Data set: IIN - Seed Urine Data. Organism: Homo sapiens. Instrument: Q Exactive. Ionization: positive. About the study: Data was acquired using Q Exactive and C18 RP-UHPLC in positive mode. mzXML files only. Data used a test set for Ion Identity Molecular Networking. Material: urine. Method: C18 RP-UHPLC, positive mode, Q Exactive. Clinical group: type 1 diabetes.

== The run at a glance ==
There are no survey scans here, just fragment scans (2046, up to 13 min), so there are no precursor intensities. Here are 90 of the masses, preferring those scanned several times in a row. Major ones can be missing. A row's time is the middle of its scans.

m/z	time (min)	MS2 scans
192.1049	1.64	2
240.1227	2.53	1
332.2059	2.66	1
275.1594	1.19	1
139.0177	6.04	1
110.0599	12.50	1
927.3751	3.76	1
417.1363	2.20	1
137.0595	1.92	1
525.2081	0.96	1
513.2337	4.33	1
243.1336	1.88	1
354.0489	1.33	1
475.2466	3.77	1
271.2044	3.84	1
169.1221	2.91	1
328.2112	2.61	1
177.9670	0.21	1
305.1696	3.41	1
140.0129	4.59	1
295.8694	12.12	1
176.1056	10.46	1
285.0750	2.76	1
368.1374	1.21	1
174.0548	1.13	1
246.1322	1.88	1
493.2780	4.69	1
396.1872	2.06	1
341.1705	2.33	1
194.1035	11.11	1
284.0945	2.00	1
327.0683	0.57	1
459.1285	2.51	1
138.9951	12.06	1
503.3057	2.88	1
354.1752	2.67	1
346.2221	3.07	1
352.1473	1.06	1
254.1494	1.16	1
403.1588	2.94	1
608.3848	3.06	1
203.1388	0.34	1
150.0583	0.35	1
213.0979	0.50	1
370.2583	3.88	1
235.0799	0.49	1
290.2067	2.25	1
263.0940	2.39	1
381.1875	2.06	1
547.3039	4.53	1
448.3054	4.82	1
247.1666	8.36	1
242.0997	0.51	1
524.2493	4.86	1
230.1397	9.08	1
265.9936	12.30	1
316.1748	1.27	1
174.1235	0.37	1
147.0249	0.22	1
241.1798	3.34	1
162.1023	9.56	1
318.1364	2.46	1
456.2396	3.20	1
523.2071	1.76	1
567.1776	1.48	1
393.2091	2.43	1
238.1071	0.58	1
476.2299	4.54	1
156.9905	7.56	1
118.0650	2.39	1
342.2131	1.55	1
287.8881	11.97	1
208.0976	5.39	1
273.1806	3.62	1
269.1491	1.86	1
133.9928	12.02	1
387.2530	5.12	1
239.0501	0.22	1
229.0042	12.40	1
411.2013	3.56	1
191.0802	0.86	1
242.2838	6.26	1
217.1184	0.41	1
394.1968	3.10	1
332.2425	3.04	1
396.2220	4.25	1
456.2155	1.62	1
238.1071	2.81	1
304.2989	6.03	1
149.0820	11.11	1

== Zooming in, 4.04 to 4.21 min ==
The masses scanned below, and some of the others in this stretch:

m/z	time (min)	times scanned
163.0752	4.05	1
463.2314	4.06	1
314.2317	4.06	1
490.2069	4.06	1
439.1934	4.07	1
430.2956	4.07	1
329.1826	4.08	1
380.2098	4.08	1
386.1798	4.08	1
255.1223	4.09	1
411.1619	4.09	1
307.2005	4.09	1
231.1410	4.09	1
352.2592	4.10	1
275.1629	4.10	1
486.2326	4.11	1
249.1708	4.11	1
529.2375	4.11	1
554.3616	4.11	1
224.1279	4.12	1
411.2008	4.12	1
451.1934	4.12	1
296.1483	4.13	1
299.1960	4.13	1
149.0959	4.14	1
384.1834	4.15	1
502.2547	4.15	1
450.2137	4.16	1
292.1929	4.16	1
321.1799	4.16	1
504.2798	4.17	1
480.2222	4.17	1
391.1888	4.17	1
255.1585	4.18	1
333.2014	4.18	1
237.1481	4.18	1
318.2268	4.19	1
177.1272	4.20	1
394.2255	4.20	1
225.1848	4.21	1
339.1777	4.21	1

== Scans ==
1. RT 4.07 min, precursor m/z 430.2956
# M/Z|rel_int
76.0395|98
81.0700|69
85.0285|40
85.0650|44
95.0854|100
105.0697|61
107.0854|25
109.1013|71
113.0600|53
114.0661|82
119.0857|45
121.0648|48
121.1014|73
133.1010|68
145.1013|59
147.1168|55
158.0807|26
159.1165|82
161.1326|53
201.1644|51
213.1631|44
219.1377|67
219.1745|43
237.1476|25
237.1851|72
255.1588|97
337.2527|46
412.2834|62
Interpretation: Tentative composition C26H40NO4+. This scan alone may not settle the call.
Annotated peaks:
412.2834: C26H38NO3+ (loss of H2O)
337.2527: C24H33O+ (loss of C2H7NO3)
255.1588: C14H23O4+
237.1851: C15H25O2+
237.1476: C14H21O3+
219.1745: C15H23O+
219.1377: C14H19O2+
213.1631: C16H21+
201.1644: C15H21+
161.1326: C12H17+
159.1165: C12H15+
158.0807: C7H12NO3+
147.1168: C11H15+
145.1013: C11H13+
133.1010: C10H13+
121.1014: C9H13+
121.0648: C8H9O+
119.0857: C9H11+
113.0600: C6H9O2+
109.1013: C8H13+
107.0854: C8H11+
105.0697: C8H9+
95.0854: C7H11+
85.0650: C5H9O+
85.0285: C4H5O2+
81.0700: C6H9+
76.0395: C2H6NO2+

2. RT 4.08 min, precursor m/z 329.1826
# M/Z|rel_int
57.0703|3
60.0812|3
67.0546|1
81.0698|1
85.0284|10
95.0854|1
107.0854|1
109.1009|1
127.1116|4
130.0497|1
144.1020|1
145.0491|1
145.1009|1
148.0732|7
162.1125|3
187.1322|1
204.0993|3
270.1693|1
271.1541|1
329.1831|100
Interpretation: Low-mass fragments fit 162.1125 C7H16NO3+, 144.1020 C7H14NO2+, 130.0497 C5H8NO3+, 127.1116 C8H15O+, 109.1009 C8H13+, 107.0854 C8H11+, 95.0854 C7H11+, 85.0284 C4H5O2+, 81.0698 C6H9+, 60.0812 C3H10N+, 57.0703 C4H9+. Often a marker: 85.0284 (the acylcarnitine marker); isomers are possible. Formula: undetermined. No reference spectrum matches.

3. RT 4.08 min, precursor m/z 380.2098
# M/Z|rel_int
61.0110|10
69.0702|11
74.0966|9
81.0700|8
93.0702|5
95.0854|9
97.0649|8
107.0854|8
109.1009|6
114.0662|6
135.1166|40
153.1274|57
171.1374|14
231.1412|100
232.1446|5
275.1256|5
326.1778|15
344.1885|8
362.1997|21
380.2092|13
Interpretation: Tentative composition C17H34NO6S+.
Annotated peaks:
380.2092: C17H34NO6S+ (precursor)
362.1997: C17H32NO5S+ (loss of H2O)
344.1885: C17H30NO4S+ (loss of 2 H2O)
326.1778: C17H28NO3S+ (loss of 3 H2O)
231.1412: C12H23O2S+
171.1374: C10H19O2+
153.1274: C10H17O+
135.1166: C10H15+
109.1009: C8H13+
107.0854: C8H11+
97.0649: C6H9O+
95.0854: C7H11+
93.0702: C7H9+
81.0700: C6H9+
74.0966: C4H12N+
69.0702: C5H9+
61.0110: C2H5S+

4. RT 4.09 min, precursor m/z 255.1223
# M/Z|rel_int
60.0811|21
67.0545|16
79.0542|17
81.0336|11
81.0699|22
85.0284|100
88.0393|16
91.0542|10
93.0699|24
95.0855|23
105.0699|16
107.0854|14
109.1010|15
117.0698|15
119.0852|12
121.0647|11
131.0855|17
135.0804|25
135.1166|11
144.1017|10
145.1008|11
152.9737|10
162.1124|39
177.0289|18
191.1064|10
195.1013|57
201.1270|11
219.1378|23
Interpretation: Ion C13H19O5+, likely [M+H]+ of C13H18O5; structure open.
Annotated peaks:
195.1013: C11H15O3+ (loss of C2H4O2)
191.1064: C12H15O2+ (loss of CH2O2 + H2O)
145.1008: C11H13+
135.1166: C10H15+
135.0804: C9H11O+
131.0855: C10H11+
121.0647: C8H9O+
119.0852: C9H11+
117.0698: C9H9+
109.1010: C8H13+
107.0854: C8H11+
105.0699: C8H9+
95.0855: C7H11+
93.0699: C7H9+
91.0542: C7H7+
85.0284: C4H5O2+
81.0699: C6H9+
81.0336: C5H5O+
79.0542: C6H7+
67.0545: C5H7+

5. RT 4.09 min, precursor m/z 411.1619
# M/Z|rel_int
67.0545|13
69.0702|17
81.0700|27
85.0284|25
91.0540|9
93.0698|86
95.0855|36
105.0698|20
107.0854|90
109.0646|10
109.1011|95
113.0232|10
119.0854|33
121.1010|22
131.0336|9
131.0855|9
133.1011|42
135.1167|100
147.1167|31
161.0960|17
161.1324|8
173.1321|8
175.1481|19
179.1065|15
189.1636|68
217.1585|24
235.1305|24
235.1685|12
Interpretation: Tentative composition C18H28NaO9+. The call may need more than this one scan.
Annotated peaks:
235.1685: C15H23O2+
235.1305: C12H20NaO3+
217.1585: C15H21O+
189.1636: C14H21+
179.1065: C11H15O2+
175.1481: C13H19+
173.1321: C13H17+
161.1324: C12H17+
161.0960: C11H13O+
147.1167: C11H15+
135.1167: C10H15+
133.1011: C10H13+
131.0855: C10H11+
131.0336: C5H7O4+
121.1010: C9H13+
119.0854: C9H11+
113.0232: C5H5O3+
109.1011: C8H13+
109.0646: C7H9O+
107.0854: C8H11+
105.0698: C8H9+
95.0855: C7H11+
93.0698: C7H9+
91.0540: C7H7+
85.0284: C4H5O2+
81.0700: C6H9+
69.0702: C5H9+
67.0545: C5H7+

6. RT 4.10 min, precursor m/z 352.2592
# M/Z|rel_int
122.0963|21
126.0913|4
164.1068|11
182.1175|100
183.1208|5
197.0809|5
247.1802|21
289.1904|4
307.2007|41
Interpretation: Tentative composition C19H34N3O3+.
Annotated peaks:
307.2007: C17H27N2O3+ (loss of C2H7N)
289.1904: C17H25N2O2+
247.1802: C15H23N2O+
182.1175: C10H16NO2+
164.1068: C10H14NO+
126.0913: C7H12NO+
122.0963: C8H12N+

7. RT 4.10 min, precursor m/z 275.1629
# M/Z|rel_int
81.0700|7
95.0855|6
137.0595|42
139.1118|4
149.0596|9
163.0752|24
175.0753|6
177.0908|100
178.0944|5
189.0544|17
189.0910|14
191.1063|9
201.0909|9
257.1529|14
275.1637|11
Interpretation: Ion formula C17H23O3+; adduct and structure open.
Ranked candidates for C17H22O3 [M+H]+:
CC(C=O)=CCCC1(C)CCc2cc(O)cc(C)c2O1 (in silico) (11%)
other (89%)
Annotated peaks:
275.1637: C17H23O3+ (precursor)
257.1529: C17H21O2+ (loss of H2O)
201.0909: C13H13O2+ (loss of C4H10O)
191.1063: C12H15O2+ (loss of C5H8O)
189.0910: C12H13O2+ (loss of C5H10O)
189.0544: C11H9O3+ (loss of C6H14)
177.0908: C11H13O2+ (loss of C6H10O)
175.0753: C11H11O2+
163.0752: C10H11O2+
149.0596: C9H9O2+
139.1118: C9H15O+
137.0595: C8H9O2+
95.0855: C7H11+
81.0700: C6H9+

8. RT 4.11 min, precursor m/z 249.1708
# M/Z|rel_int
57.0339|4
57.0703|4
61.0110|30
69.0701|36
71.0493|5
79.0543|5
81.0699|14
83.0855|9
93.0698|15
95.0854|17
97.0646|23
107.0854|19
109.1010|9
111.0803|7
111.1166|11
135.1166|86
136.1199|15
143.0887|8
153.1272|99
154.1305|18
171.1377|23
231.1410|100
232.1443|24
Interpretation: Low-mass fragments fit 171.1377 C10H19O2+, 111.1166 C8H15+, 83.0855 C6H11+, 71.0493 C4H7O+, 69.0701 C5H9+. Formula: undetermined. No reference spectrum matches.

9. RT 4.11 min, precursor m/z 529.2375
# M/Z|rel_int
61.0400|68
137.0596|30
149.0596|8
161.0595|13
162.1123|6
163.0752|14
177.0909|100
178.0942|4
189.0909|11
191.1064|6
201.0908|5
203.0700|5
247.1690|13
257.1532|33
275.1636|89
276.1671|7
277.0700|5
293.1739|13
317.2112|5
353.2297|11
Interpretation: Low-mass fragments fit 162.1123 C7H16NO3+. Tentative formulas, best first: C24H37N2O11+, score 0.18. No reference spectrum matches.

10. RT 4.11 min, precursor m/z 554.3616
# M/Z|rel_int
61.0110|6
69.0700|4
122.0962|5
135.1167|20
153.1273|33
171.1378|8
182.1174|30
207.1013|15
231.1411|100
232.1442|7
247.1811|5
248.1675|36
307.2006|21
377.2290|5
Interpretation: Low-mass fragments fit 171.1378 C10H19O2+, 153.1273 C10H17O+, 135.1167 C10H15+, 122.0962 C8H12N+. Formula: undetermined. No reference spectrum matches.

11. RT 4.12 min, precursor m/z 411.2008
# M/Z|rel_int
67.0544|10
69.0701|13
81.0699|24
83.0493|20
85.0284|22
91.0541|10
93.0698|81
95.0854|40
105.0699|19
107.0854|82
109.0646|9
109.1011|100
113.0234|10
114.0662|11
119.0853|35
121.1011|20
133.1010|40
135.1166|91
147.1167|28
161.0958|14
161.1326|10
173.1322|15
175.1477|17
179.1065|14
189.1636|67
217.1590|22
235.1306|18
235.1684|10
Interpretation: Tentative composition C21H31O8+.
Annotated peaks:
235.1684: C15H23O2+
217.1590: C15H21O+
189.1636: C14H21+
179.1065: C11H15O2+
175.1477: C13H19+
173.1322: C13H17+
161.1326: C12H17+
161.0958: C11H13O+
147.1167: C11H15+
135.1166: C10H15+
133.1010: C10H13+
121.1011: C9H13+
119.0853: C9H11+
113.0234: C5H5O3+
109.1011: C8H13+
109.0646: C7H9O+
107.0854: C8H11+
105.0699: C8H9+
95.0854: C7H11+
93.0698: C7H9+
91.0541: C7H7+
85.0284: C4H5O2+
83.0493: C5H7O+
81.0699: C6H9+
69.0701: C5H9+
67.0544: C5H7+

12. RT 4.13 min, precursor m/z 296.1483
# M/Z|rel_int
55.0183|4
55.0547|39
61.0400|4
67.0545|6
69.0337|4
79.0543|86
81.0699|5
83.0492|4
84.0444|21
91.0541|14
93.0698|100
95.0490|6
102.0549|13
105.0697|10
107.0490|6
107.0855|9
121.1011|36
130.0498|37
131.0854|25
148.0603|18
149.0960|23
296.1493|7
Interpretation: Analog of FA 10:3 amide of glutamine; mass difference +0.9840, +O -HN. (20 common, 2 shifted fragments) That gives C15H21NO5 ([M+H]+). The formula is firmer than the structure.
Annotated peaks:
296.1493: C15H22NO5+ (precursor)
149.0960: C10H13O+
148.0603: C5H10NO4+
131.0854: C10H11+
130.0498: C5H8NO3+
121.1011: C9H13+
107.0855: C8H11+
107.0490: C7H7O+
105.0697: C8H9+
102.0549: C4H8NO2+
95.0490: C6H7O+
93.0698: C7H9+
91.0541: C7H7+
84.0444: C4H6NO+
81.0699: C6H9+
79.0543: C6H7+
67.0545: C5H7+
55.0547: C4H7+
55.0183: C3H3O+

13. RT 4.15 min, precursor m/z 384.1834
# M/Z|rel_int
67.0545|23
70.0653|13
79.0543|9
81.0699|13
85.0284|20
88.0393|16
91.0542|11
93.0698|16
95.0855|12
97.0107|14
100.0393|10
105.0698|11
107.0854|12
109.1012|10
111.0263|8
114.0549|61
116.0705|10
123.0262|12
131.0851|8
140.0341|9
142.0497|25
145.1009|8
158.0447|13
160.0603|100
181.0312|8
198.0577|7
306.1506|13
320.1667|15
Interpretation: Tentative composition C19H30NO5S+. This ion alone may not settle the call.
Annotated peaks:
320.1667: C18H26NO2S+ (loss of CH2O2 + H2O)
198.0577: C9H12NO2S+
181.0312: C9H9O2S+
160.0603: C6H10NO4+
158.0447: C6H8NO4+
145.1009: C11H13+
142.0497: C6H8NO3+
140.0341: C6H6NO3+
131.0851: C10H11+
123.0262: C7H7S+
116.0705: C5H10NO2+
114.0549: C5H8NO2+
111.0263: C6H7S+
109.1012: C8H13+
107.0854: C8H11+
105.0698: C8H9+
100.0393: C4H6NO2+
97.0107: C5H5S+
95.0855: C7H11+
93.0698: C7H9+
91.0542: C7H7+
88.0393: C3H6NO2+
85.0284: C4H5O2+
81.0699: C6H9+
79.0543: C6H7+
70.0653: C4H8N+
67.0545: C5H7+

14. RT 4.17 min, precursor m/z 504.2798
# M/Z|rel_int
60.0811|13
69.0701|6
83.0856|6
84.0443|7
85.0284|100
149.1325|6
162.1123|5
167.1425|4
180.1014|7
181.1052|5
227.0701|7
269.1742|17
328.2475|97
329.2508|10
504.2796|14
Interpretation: Tentative composition C24H42NO10+. This scan alone may not settle the call.
Annotated peaks:
504.2796: C24H42NO10+ (precursor)
328.2475: C18H34NO4+
269.1742: C15H25O4+
227.0701: C14H11O3+
180.1014: C10H14NO2+
167.1425: C11H19O+
162.1123: C7H16NO3+
149.1325: C11H17+
85.0284: C4H5O2+
84.0443: C4H6NO+
83.0856: C6H11+
69.0701: C5H9+
60.0811: C3H10N+

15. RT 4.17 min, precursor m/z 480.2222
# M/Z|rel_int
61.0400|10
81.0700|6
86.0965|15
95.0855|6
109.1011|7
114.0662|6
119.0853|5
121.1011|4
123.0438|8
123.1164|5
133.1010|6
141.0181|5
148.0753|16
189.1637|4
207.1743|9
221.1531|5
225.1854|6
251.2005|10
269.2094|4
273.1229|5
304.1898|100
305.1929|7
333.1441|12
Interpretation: Neutral losses: C6H8O6 to 304.1898. Low-mass fragments fit 133.1010 C10H13+, 123.1164 C9H15+, 123.0438 C7H7O2+, 114.0662 C4H8N3O+, 109.1011 C8H13+, 95.0855 C7H11+, 86.0965 C5H12N+, 81.0700 C6H9+. Formula: undetermined. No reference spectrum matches.

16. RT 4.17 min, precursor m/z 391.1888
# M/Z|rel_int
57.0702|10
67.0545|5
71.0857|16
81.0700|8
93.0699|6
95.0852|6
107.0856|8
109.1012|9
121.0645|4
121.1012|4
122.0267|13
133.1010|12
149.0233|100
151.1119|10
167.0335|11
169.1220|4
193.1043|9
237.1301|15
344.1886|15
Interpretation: Tentative formulas, best first: C17H31N2O6S+, score 0.53. Top candidate: [M+H]+ of C17H30N2O6S. Under C17H31N2O6S+: peaks explained: 237.1301 C14H21OS+, 193.1043 C12H17S+, 169.1220 C10H17O2+, 167.0335 C8H7O4+, 151.1119 C10H15O+, 149.0233 C8H5O3+, 133.1010 C10H13+, 122.0267 C3H8NO2S+, 121.1012 C9H13+, 121.0645 C8H9O+, 109.1012 C8H13+, 107.0856 C8H11+, 95.0852 C7H11+, 93.0699 C7H9+, 81.0700 C6H9+, 71.0857 C5H11+, 67.0545 C5H7+, 57.0702 C4H9+. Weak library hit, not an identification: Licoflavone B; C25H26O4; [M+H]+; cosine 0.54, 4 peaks.

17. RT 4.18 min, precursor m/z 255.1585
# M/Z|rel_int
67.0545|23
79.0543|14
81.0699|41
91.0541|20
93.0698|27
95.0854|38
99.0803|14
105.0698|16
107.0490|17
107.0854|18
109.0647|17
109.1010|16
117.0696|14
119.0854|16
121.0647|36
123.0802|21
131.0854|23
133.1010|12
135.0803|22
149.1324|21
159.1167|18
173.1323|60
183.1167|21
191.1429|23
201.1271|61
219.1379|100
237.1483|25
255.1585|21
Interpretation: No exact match. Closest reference: FA 18:2;O3 ([M+H-H2O]+ 311.2217), shifted by -56.0626 (-C4H8). 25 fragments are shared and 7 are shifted. That gives C14H23O4+. The scaffold is a hypothesis.
Annotated peaks:
255.1585: C14H23O4+ (precursor)
237.1483: C14H21O3+ (loss of H2O)
219.1379: C14H19O2+ (loss of 2 H2O)
201.1271: C14H17O+ (loss of 3 H2O)
183.1167: C14H15+
173.1323: C13H17+
159.1167: C12H15+
149.1324: C11H17+
135.0803: C9H11O+
133.1010: C10H13+
131.0854: C10H11+
123.0802: C8H11O+
121.0647: C8H9O+
119.0854: C9H11+
117.0696: C9H9+
109.1010: C8H13+
109.0647: C7H9O+
107.0854: C8H11+
107.0490: C7H7O+
105.0698: C8H9+
95.0854: C7H11+
93.0698: C7H9+
91.0541: C7H7+
81.0699: C6H9+
79.0543: C6H7+
67.0545: C5H7+

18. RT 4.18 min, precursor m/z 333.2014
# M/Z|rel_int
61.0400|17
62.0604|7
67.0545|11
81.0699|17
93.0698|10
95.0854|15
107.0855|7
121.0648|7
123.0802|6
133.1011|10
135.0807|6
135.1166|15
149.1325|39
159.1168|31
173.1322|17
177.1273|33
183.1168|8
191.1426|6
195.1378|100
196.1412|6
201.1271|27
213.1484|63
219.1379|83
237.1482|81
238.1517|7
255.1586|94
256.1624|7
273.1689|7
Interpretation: Tentative formulas, best first: C15H29N2O6+, score 0.73. Top candidate: [M+H]+ of C15H28N2O6. Under C15H29N2O6+: assigned ions: 273.1689 C14H25O5+, 255.1586 C14H23O4+, 237.1482 C14H21O3+, 219.1379 C14H19O2+, 213.1484 C12H21O3+, 201.1271 C14H17O+, 195.1378 C12H19O2+, 191.1426 C13H19O+, 183.1168 C14H15+, 177.1273 C12H17O+, 173.1322 C13H17+, 159.1168 C12H15+, 149.1325 C11H17+, 135.1166 C10H15+, 135.0807 C9H11O+, 133.1011 C10H13+, 123.0802 C8H11O+, 121.0648 C8H9O+, 107.0855 C8H11+, 95.0854 C7H11+, 93.0698 C7H9+, 81.0699 C6H9+, 67.0545 C5H7+, 62.0604 C2H8NO+. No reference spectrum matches.

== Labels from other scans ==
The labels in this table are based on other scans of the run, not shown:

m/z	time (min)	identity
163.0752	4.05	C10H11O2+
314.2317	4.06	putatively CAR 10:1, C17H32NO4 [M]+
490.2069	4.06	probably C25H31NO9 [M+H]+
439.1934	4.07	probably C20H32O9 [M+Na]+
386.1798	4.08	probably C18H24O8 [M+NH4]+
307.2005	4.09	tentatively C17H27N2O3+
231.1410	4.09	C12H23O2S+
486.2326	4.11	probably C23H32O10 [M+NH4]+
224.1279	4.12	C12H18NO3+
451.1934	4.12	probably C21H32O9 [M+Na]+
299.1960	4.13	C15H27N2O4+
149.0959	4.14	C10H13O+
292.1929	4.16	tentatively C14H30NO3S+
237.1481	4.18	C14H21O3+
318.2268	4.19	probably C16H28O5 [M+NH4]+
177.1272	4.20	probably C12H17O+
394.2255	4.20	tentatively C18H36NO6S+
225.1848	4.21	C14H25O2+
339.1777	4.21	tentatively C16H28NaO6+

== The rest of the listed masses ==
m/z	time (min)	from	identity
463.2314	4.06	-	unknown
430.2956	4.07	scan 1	tentatively C26H40NO4+
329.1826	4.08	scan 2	unknown
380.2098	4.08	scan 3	tentatively C17H34NO6S+
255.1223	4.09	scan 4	probably C13H18O5 [M+H]+
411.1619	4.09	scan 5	tentatively C18H28NaO9+
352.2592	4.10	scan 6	tentatively C19H34N3O3+
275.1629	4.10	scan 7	C17H23O3+
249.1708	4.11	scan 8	unknown
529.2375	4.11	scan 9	unknown
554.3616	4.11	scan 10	unknown
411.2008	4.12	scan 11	tentatively C21H31O8+
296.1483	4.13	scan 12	probably C15H21NO5 [M+H]+
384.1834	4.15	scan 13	tentatively C19H30NO5S+
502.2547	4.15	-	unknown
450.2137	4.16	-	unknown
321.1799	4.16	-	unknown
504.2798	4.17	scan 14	tentatively C24H42NO10+
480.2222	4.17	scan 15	unknown
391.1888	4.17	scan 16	unknown
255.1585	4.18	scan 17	C14H23O4+
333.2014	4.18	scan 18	unknown